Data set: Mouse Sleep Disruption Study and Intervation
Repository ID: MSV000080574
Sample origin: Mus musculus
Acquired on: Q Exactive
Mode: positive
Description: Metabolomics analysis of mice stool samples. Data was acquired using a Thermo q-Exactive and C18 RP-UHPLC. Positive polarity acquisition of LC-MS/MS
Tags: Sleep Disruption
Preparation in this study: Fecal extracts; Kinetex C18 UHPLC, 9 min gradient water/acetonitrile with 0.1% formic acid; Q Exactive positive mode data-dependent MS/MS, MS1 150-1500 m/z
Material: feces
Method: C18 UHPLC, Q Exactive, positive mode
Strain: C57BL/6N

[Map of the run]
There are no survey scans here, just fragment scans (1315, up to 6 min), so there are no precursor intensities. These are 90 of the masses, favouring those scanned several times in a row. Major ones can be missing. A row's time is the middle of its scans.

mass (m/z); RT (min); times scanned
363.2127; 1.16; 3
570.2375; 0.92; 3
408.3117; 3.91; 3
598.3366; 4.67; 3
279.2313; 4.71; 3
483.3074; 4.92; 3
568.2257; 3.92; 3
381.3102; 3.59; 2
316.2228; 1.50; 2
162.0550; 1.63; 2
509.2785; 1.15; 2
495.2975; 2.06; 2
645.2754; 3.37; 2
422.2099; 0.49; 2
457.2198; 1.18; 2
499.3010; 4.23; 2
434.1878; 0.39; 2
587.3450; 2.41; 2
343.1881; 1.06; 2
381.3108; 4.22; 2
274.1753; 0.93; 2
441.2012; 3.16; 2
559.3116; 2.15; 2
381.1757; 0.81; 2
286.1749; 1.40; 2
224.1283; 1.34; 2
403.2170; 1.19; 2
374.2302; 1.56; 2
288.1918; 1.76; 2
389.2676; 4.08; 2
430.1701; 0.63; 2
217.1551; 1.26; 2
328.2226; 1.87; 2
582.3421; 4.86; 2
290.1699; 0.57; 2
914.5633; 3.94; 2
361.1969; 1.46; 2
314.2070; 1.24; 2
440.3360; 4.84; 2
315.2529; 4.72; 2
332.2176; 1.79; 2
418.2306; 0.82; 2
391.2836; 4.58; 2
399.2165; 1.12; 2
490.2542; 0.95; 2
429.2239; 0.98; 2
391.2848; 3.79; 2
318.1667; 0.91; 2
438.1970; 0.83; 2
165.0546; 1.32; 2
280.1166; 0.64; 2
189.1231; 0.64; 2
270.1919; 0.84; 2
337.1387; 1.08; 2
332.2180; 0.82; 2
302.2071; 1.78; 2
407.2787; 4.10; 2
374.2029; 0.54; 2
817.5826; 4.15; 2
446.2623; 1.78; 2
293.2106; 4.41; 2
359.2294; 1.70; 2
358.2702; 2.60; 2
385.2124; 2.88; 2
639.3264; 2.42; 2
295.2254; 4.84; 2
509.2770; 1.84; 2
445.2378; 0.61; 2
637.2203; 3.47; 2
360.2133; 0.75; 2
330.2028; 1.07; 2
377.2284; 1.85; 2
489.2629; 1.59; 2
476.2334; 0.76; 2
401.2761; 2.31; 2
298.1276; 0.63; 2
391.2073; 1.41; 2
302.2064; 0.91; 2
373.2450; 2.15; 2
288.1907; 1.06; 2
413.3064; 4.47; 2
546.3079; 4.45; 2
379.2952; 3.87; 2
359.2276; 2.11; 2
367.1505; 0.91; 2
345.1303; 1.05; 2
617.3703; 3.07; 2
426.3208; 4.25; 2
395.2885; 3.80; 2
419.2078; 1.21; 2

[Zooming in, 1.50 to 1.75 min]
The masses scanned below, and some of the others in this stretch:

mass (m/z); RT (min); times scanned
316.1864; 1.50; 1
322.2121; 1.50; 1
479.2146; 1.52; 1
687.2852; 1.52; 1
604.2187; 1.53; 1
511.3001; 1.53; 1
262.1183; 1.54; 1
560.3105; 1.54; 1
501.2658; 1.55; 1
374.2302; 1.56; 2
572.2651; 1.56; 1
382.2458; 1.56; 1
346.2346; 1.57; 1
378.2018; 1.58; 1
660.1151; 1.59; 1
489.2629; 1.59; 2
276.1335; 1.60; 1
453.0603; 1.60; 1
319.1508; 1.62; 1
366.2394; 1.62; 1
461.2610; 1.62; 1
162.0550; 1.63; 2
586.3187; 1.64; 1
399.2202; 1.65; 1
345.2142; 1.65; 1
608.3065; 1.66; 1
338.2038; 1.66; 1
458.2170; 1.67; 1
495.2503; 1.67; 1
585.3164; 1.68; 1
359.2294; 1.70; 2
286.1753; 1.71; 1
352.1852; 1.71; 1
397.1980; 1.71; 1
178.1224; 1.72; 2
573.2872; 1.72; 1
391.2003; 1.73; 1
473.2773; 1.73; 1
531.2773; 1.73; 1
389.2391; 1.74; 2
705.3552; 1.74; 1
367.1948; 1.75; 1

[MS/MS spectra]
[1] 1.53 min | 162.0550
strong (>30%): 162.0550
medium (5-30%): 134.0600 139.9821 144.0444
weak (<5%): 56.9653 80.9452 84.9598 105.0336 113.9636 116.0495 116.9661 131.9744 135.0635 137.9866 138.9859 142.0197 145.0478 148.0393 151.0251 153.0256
Ion C9H8NO2+, likely [M+H]+ of C9H7NO2; structure open. (p = 0.83).
Peak assignments:
  162.0550: C9H8NO2+ (precursor)
  148.0393: C8H6NO2+ (CH2 lost)
  144.0444: C9H6NO+ (H2O lost)
  134.0600: C8H8NO+ (CO lost)
  116.0495: C8H6N+ (CH2O2 lost)
  105.0336: C7H5O+ (C2H3NO lost)
Ranked candidates for C9H7NO2 [M+H]+:
  0.13 2,4-Quinolinediol, Oc1cc(O)c2ccccc2n1
  0.04 2,3-dihydroisoquinoline-1,4-dione, O=C1CNC(=O)c2ccccc21
  0.03 quinoline-2,6-diol, Oc1ccc2nc(O)ccc2c1
  0.03 1,2-dihydroisoquinoline-3,4-dione, O=C1NCc2ccccc2C1=O
  0.77 not listed

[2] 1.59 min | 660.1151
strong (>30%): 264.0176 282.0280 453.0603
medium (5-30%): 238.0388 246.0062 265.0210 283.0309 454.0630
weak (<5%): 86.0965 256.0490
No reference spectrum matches. Candidate ion formulas, none certain: C25H30N3O14S2+, score 0.24.

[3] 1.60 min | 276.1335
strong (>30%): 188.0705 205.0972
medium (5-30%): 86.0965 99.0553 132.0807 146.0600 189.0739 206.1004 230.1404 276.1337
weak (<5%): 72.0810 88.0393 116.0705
Likely Alanyl-tryptophan, CC(N)C(=O)NC(Cc1c[nH]c2ccccc12)C(=O)O or a close isomer (C14H17N3O3, [M+H]+). (p = 0.73).
Peak assignments:
  276.1337: C14H18N3O3+ (precursor)
  205.0972: C11H13N2O2+ (C3H5NO lost)
  188.0705: C11H10NO2+ (C3H8N2O lost)
  146.0600: C9H8NO+
  132.0807: C9H10N+
  116.0705: C5H10NO2+
  99.0553: C4H7N2O+
  88.0393: C3H6NO2+
  86.0965: C5H12N+
  72.0810: C4H10N+

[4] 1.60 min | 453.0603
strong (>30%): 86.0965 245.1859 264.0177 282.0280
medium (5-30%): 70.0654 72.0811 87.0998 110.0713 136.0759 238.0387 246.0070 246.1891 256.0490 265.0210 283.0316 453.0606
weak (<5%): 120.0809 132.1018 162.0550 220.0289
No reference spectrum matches. Candidate ion formulas, none certain: C18H17N2O10S+, score 0.13. Low-mass fragments fit 136.0759 C8H10NO+, 86.0965 C5H12N+, 72.0811 C4H10N+, 70.0654 C4H8N+. Possible markers: 86.0965 (leucine or isoleucine immonium).

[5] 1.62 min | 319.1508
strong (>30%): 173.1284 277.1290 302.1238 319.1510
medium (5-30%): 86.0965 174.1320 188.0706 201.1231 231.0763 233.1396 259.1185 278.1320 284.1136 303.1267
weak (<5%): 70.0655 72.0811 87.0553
Tentative composition C14H19N6O3+. This scan alone may not settle the call. (p = 0.74).
Peak assignments:
  319.1510: C14H19N6O3+ (precursor)
  302.1238: C14H16N5O3+ (NH3 lost)
  284.1136: C14H14N5O2+ (H2O + NH3 lost)
  277.1290: C13H17N4O3+ (CH2N2 lost)
  259.1185: C13H15N4O2+ (CH4N2O lost)
  233.1396: C12H17N4O+ (C2H2N2O2 lost)
  231.0763: C12H11N2O3+ (C2H8N4 lost)
  188.0706: C11H10NO2+
  87.0553: C3H7N2O+
  86.0965: C5H12N+
  72.0811: C4H10N+
  70.0655: C4H8N+

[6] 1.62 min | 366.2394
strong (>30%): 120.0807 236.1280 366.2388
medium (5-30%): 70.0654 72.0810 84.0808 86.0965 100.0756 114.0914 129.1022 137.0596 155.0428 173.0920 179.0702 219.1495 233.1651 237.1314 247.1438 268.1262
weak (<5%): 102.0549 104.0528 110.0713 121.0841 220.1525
Ion C19H32N3O4+, likely [M+H]+ of C19H31N3O4; structure open. (p = 0.86).
Peak assignments:
  366.2388: C19H32N3O4+ (precursor)
  247.1438: C14H19N2O2+
  236.1280: C13H18NO3+
  233.1651: C14H21N2O+
  219.1495: C13H19N2O+
  179.0702: C10H11O3+
  173.0920: C7H13N2O3+
  137.0596: C8H9O2+
  129.1022: C6H13N2O+
  114.0914: C6H12NO+
  110.0713: C5H8N3+
  102.0549: C4H8NO2+
  100.0756: C5H10NO+
  86.0965: C5H12N+
  84.0808: C5H10N+
  72.0810: C4H10N+
  70.0654: C4H8N+
Ranked candidates for C19H31N3O4 [M+H]+:
  0.13 COc1cc(CCC(=O)NCCCNCCCCNC(C)=O)ccc1O (in silico)
  0.04 COc1cc(CCC(=O)NCCCCNCCCNC(C)=O)ccc1O (in silico)
  0.83 not listed

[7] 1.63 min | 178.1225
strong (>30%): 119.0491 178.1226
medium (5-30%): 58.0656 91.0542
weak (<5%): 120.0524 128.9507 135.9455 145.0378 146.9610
[M]+ of C11H16NO, probably trimethyl(phenacyl)azanium, C[N+](C)(C)CC(=O)c1ccccc1. (p = 0.75).
Peak assignments:
  178.1226: C11H16NO+ (precursor)
  119.0491: C8H7O+ (*CC(=O)c1ccccc1)
  91.0542: C7H7+ (C4H9NO lost)
  58.0656: C3H8N+ dimethyliminium
Ranked candidates for C11H16NO [M]+:
  0.75 trimethyl(phenacyl)azanium, C[N+](C)(C)CC(=O)c1ccccc1
  0.25 not listed

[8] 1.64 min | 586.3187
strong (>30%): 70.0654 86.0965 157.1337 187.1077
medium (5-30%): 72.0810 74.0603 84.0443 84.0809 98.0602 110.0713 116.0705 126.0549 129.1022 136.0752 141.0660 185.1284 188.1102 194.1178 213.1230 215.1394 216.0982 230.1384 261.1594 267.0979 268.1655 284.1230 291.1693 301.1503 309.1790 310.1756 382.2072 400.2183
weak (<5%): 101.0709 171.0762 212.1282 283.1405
Ion C25H44N7O9+, likely [M+H]+ of C25H43N7O9; structure open. (p = 0.89).
Peak assignments:
  400.2183: C17H30N5O6+
  291.1693: C16H23N2O3+
  284.1230: C12H18N3O5+
  283.1405: C12H19N4O4+
  268.1655: C13H22N3O3+
  261.1594: C15H21N2O2+
  230.1384: C11H20NO4+
  215.1394: C10H19N2O3+
  213.1230: C10H17N2O3+
  212.1282: C11H18NO3+
  194.1178: C11H16NO2+
  187.1077: C8H15N2O3+
  185.1284: C9H17N2O2+
  171.0762: C7H11N2O3+
  157.1337: C8H17N2O+
  141.0660: C6H9N2O2+
  136.0752: C8H10NO+
  129.1022: C6H13N2O+
  126.0549: C6H8NO2+
  116.0705: C5H10NO2+
  110.0713: C5H8N3+
  101.0709: C4H9N2O+
  98.0602: C5H8NO+
  86.0965: C5H12N+
  84.0809: C5H10N+
  84.0443: C4H6NO+
  74.0603: C3H8NO+
  72.0810: C4H10N+
  70.0654: C4H8N+

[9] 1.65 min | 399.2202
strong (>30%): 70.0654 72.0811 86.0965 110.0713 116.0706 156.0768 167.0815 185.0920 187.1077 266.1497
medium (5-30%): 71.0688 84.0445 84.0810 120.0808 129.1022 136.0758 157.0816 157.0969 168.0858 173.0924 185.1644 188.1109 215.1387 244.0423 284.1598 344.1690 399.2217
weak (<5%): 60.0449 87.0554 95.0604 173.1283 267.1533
Tentative composition C18H31N4O6+. (p = 0.72).
Peak assignments:
  399.2217: C18H31N4O6+ (precursor)
  284.1598: C13H22N3O4+
  266.1497: C13H20N3O3+
  215.1387: C10H19N2O3+
  187.1077: C8H15N2O3+
  185.1644: C10H21N2O+
  185.0920: C8H13N2O3+
  173.1283: C8H17N2O2+
  173.0924: C7H13N2O3+
  167.0815: C8H11N2O2+
  157.0969: C7H13N2O2+
  156.0768: C6H10N3O2+
  136.0758: C8H10NO+
  129.1022: C6H13N2O+
  116.0706: C5H10NO2+
  110.0713: C5H8N3+
  95.0604: C5H7N2+
  87.0554: C3H7N2O+
  86.0965: C5H12N+
  84.0810: C5H10N+
  84.0445: C4H6NO+
  72.0811: C4H10N+
  70.0654: C4H8N+
  60.0449: C2H6NO+

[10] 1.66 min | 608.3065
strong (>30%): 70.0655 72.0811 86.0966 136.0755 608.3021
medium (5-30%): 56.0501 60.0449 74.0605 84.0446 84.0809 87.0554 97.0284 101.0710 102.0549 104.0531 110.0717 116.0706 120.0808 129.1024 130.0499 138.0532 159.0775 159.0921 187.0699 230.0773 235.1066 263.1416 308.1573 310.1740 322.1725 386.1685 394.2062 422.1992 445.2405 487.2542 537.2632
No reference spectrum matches. No formula scored well. Low-mass fragments fit 130.0499 C5H8NO3+, 129.1024 C6H13N2O+, 116.0706 C5H10NO2+, 102.0549 C4H8NO2+, 101.0710 C4H9N2O+, 87.0554 C3H7N2O+, 86.0966 C5H12N+, 84.0809 C5H10N+, 84.0446 C4H6NO+, 74.0605 C3H8NO+, 72.0811 C4H10N+, 70.0655 C4H8N+, 60.0449 C2H6NO+, 56.0501 C3H6N+. Possible markers: 86.0966 (leucine or isoleucine immonium), 84.0809 (lysine or pipecolate immonium), 84.0446 (glutamate or glutamine fragment).

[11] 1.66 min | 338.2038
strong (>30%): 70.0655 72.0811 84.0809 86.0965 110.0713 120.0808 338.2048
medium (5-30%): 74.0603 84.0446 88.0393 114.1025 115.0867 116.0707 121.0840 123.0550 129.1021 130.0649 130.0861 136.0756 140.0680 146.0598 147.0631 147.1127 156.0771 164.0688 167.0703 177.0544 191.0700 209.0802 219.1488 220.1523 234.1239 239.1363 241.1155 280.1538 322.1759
Ion C15H29N3NaO4+, likely [M+Na]+ of C15H29N3O4; structure open. This scan alone may not settle the call. (p = 0.85).
Peak assignments:
  338.2048: C15H29N3NaO4+ (precursor)
  241.1155: C9H18N2NaO4+ (C6H11N lost)
  239.1363: C10H20N2NaO3+ (C5H9NO lost)
  219.1488: C13H19N2O+
  177.0544: C10H9O3+
  167.0703: C9H11O3+
  164.0688: C7H11NNaO2+
  156.0771: C6H10N3O2+
  147.1127: C6H15N2O2+
  146.0598: C9H8NO+
  140.0680: C5H11NNaO2+
  136.0756: C8H10NO+
  130.0861: C6H12NO2+
  130.0649: C9H8N+
  129.1021: C6H13N2O+
  123.0550: C6H7N2O+
  116.0707: C5H10NO2+
  115.0867: C5H11N2O+
  114.1025: C5H12N3+
  110.0713: C5H8N3+
  88.0393: C3H6NO2+
  86.0965: C5H12N+
  84.0809: C5H10N+
  84.0446: C4H6NO+
  74.0603: C3H8NO+
  72.0811: C4H10N+
  70.0655: C4H8N+

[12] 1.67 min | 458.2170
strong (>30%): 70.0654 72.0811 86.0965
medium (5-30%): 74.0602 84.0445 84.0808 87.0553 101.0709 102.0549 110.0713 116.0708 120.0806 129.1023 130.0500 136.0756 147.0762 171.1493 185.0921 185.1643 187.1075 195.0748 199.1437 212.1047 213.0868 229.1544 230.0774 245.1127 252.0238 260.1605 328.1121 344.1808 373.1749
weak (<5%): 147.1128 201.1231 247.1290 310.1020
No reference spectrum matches. No formula scored well. Low-mass fragments fit 147.0762 C5H11N2O3+, 130.0500 C5H8NO3+, 116.0708 C5H10NO2+, 102.0549 C4H8NO2+, 101.0709 C4H9N2O+, 87.0553 C3H7N2O+, 86.0965 C5H12N+, 84.0808 C5H10N+, 84.0445 C4H6NO+, 74.0602 C3H8NO+, 72.0811 C4H10N+, 70.0654 C4H8N+. Possible markers: 86.0965 (leucine or isoleucine immonium), 70.0654 (proline immonium).

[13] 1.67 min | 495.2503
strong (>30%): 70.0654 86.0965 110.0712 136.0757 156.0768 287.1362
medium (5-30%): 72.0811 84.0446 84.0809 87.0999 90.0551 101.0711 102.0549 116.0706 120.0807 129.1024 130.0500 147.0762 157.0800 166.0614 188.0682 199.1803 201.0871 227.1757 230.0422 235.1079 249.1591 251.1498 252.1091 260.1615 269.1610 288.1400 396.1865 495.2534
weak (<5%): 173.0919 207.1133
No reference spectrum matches. No formula scored well. Low-mass fragments fit 147.0762 C5H11N2O3+, 130.0500 C5H8NO3+, 129.1024 C6H13N2O+, 116.0706 C5H10NO2+, 102.0549 C4H8NO2+, 101.0711 C4H9N2O+, 90.0551 C3H8NO2+, 86.0965 C5H12N+, 84.0809 C5H10N+, 84.0446 C4H6NO+, 72.0811 C4H10N+, 70.0654 C4H8N+. Possible markers: 86.0965 (leucine or isoleucine immonium), 70.0654 (proline immonium).

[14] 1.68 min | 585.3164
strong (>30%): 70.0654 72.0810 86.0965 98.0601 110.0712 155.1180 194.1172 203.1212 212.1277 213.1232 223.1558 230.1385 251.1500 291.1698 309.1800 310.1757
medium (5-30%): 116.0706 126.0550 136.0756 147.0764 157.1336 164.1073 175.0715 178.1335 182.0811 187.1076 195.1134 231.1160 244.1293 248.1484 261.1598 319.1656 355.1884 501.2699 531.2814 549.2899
Tentative composition C27H45N4O10+. This scan alone may not settle the call. (p = 0.54).
Peak assignments:
  549.2899: C27H41N4O8+ (2 H2O lost)
  531.2814: C27H39N4O7+ (3 H2O lost)
  355.1884: C17H27N2O6+
  319.1656: C17H23N2O4+
  310.1757: C15H24N3O4+
  309.1800: C16H25N2O4+
  291.1698: C16H23N2O3+
  261.1598: C15H21N2O2+
  248.1484: C11H22NO5+
  244.1293: C10H18N3O4+
  231.1160: C18H15+
  230.1385: C11H20NO4+
  223.1558: C11H19N4O+
  213.1232: C10H17N2O3+
  212.1277: C11H18NO3+
  195.1134: C10H15N2O2+
  194.1172: C11H16NO2+
  187.1076: C8H15N2O3+
  182.0811: C9H12NO3+
  178.1335: C10H16N3+
  175.0715: C6H11N2O4+
  164.1073: C10H14NO+
  157.1336: C8H17N2O+
  155.1180: C8H15N2O+
  147.0764: C5H11N2O3+
  136.0756: C8H10NO+
  126.0550: C6H8NO2+
  116.0706: C5H10NO2+
  110.0712: C5H8N3+
  98.0601: C5H8NO+
  86.0965: C5H12N+
  72.0810: C4H10N+
  70.0654: C4H8N+

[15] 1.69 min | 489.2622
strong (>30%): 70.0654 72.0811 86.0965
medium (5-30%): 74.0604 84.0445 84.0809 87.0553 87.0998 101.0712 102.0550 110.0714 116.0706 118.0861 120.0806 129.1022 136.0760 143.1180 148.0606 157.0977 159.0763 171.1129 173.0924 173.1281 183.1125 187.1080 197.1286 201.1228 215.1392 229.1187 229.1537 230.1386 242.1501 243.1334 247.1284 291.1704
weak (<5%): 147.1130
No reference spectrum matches. Candidate ion formulas, none certain: C23H41N2O7S+, score 0.10. Low-mass fragments fit 159.0763 C6H11N2O3+, 143.1180 C7H15N2O+, 136.0760 C8H10NO+, 118.0861 C5H12NO2+, 116.0706 C5H10NO2+, 102.0550 C4H8NO2+, 101.0712 C4H9N2O+, 87.0553 C3H7N2O+, 86.0965 C5H12N+, 84.0809 C5H10N+, 84.0445 C4H6NO+, 74.0604 C3H8NO+, 72.0811 C4H10N+, 70.0654 C4H8N+. Possible markers: 86.0965 (leucine or isoleucine immonium), 84.0445 (glutamate or glutamine fragment), 70.0654 (proline immonium).

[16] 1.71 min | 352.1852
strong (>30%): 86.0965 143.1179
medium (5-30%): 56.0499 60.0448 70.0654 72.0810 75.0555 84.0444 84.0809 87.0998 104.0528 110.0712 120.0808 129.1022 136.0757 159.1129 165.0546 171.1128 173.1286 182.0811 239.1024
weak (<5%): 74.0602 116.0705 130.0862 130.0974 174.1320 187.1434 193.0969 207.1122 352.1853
Ion C17H26N3O5+, likely [M+H]+ of C17H25N3O5; structure open. (p = 0.99).
Peak assignments:
  352.1853: C17H26N3O5+ (precursor)
  239.1024: C11H15N2O4+
  207.1122: C11H15N2O2+
  193.0969: C10H13N2O2+
  187.1434: C9H19N2O2+
  182.0811: C9H12NO3+
  173.1286: C8H17N2O2+
  171.1128: C8H15N2O2+
  165.0546: C9H9O3+
  159.1129: C7H15N2O2+
  143.1179: C7H15N2O+
  136.0757: C8H10NO+
  130.0974: C5H12N3O+
  130.0862: C6H12NO2+
  129.1022: C6H13N2O+
  116.0705: C5H10NO2+
  110.0712: C5H8N3+
  86.0965: C5H12N+
  84.0809: C5H10N+
  84.0444: C4H6NO+
  75.0555: C2H7N2O+
  74.0602: C3H8NO+
  72.0810: C4H10N+
  70.0654: C4H8N+
  60.0448: C2H6NO+
  56.0499: C3H6N+
Ranked candidates for C17H25N3O5 [M+H]+:
  0.07 Gly-Leu-Tyr, CC(C)CC(NC(=O)CN)C(=O)NC(Cc1ccc(O)cc1)C(=O)O
  0.06 Gly-Ile-Tyr, CCC(C)C(NC(=O)CN)C(=O)NC(Cc1ccc(O)cc1)C(=O)O
  0.06 Ile-Gly-Tyr, CCC(C)C(N)C(=O)NCC(=O)NC(Cc1ccc(O)cc1)C(=O)O
  0.05 Leu-Gly-Tyr, CC(C)CC(N)C(=O)NCC(=O)NC(Cc1ccc(O)cc1)C(=O)O
  0.76 not listed

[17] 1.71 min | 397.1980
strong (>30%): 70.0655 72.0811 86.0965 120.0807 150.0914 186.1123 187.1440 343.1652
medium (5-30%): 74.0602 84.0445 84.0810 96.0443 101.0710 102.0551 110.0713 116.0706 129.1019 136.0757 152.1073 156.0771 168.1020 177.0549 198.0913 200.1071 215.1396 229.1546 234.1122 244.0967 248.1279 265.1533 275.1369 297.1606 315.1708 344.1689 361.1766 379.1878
Ion C19H29N2O7+, likely [M+H]+ of C19H28N2O7; structure open. This scan alone may not settle the call. (p = 0.83).
Peak assignments:
  379.1878: C19H27N2O6+ (H2O lost)
  361.1766: C19H25N2O5+ (2 H2O lost)
  343.1652: C19H23N2O4+ (3 H2O lost)
  315.1708: C18H23N2O3+
  297.1606: C18H21N2O2+
  265.1533: C14H21N2O3+
  248.1279: C14H18NO3+
  234.1122: C13H16NO3+
  229.1546: C11H21N2O3+
  215.1396: C10H19N2O3+
  200.1071: C13H14NO+
  198.0913: C13H12NO+
  187.1440: C9H19N2O2+
  186.1123: C9H16NO3+
  177.0549: C10H9O3+
  168.1020: C9H14NO2+
  152.1073: C9H14NO+
  150.0914: C9H12NO+
  136.0757: C8H10NO+
  129.1019: C6H13N2O+
  116.0706: C5H10NO2+
  102.0551: C4H8NO2+
  101.0710: C4H9N2O+
  96.0443: C5H6NO+
  86.0965: C5H12N+
  84.0810: C5H10N+
  84.0445: C4H6NO+
  74.0602: C3H8NO+
  72.0811: C4H10N+
  70.0655: C4H8N+

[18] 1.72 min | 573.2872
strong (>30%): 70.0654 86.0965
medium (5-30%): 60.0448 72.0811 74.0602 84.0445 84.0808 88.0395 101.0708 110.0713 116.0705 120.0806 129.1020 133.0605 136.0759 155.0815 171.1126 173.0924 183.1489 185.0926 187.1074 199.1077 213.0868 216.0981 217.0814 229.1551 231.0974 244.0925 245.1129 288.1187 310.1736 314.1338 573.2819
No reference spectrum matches. No formula scored well. Low-mass fragments fit 136.0759 C8H10NO+, 116.0705 C5H10NO2+, 101.0708 C4H9N2O+, 88.0395 C3H6NO2+, 86.0965 C5H12N+, 84.0808 C5H10N+, 84.0445 C4H6NO+, 74.0602 C3H8NO+, 72.0811 C4H10N+, 70.0654 C4H8N+, 60.0448 C2H6NO+. Possible markers: 86.0965 (leucine or isoleucine immonium), 84.0445 (glutamate or glutamine fragment), 70.0654 (proline immonium).

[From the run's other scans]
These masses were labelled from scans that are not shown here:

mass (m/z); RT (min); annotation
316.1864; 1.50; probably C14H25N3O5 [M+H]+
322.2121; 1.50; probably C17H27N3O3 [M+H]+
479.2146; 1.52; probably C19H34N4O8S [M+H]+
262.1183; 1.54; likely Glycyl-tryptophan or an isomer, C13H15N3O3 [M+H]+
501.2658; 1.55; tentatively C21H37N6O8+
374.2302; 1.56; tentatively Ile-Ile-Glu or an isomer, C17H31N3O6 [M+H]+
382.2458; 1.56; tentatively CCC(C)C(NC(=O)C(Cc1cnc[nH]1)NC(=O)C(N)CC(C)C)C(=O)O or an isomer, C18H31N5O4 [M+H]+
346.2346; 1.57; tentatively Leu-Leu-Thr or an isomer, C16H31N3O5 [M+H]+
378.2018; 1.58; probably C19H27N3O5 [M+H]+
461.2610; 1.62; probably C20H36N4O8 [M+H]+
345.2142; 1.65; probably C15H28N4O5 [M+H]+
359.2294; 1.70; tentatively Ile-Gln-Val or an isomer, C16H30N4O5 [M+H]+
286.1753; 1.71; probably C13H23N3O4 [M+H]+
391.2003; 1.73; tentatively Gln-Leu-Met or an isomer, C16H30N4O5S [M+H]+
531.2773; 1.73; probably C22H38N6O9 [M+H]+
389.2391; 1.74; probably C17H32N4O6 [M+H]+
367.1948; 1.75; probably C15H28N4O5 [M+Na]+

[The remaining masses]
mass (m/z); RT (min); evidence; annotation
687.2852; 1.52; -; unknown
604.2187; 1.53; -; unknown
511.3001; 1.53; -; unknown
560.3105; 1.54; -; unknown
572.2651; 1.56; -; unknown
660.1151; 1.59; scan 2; unknown
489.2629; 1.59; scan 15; unknown
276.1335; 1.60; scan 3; likely Alanyl-tryptophan or an isomer, C14H17N3O3 [M+H]+
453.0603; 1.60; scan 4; unknown
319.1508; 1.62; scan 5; tentatively C14H19N6O3+
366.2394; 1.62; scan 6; probably C19H31N3O4 [M+H]+
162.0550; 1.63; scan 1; probably C9H7NO2 [M+H]+
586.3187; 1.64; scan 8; probably C25H43N7O9 [M+H]+
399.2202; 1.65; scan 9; tentatively C18H31N4O6+
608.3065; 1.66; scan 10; unknown
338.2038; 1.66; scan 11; probably C15H29N3O4 [M+Na]+
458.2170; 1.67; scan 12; unknown
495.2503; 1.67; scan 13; unknown
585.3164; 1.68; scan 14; tentatively C27H45N4O10+
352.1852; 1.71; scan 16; probably C17H25N3O5 [M+H]+
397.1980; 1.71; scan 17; probably C19H28N2O7 [M+H]+
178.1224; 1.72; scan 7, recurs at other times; likely trimethyl(phenacyl)azanium, C11H16NO [M]+ (perhaps background, or a peak's tail)
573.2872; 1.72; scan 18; unknown
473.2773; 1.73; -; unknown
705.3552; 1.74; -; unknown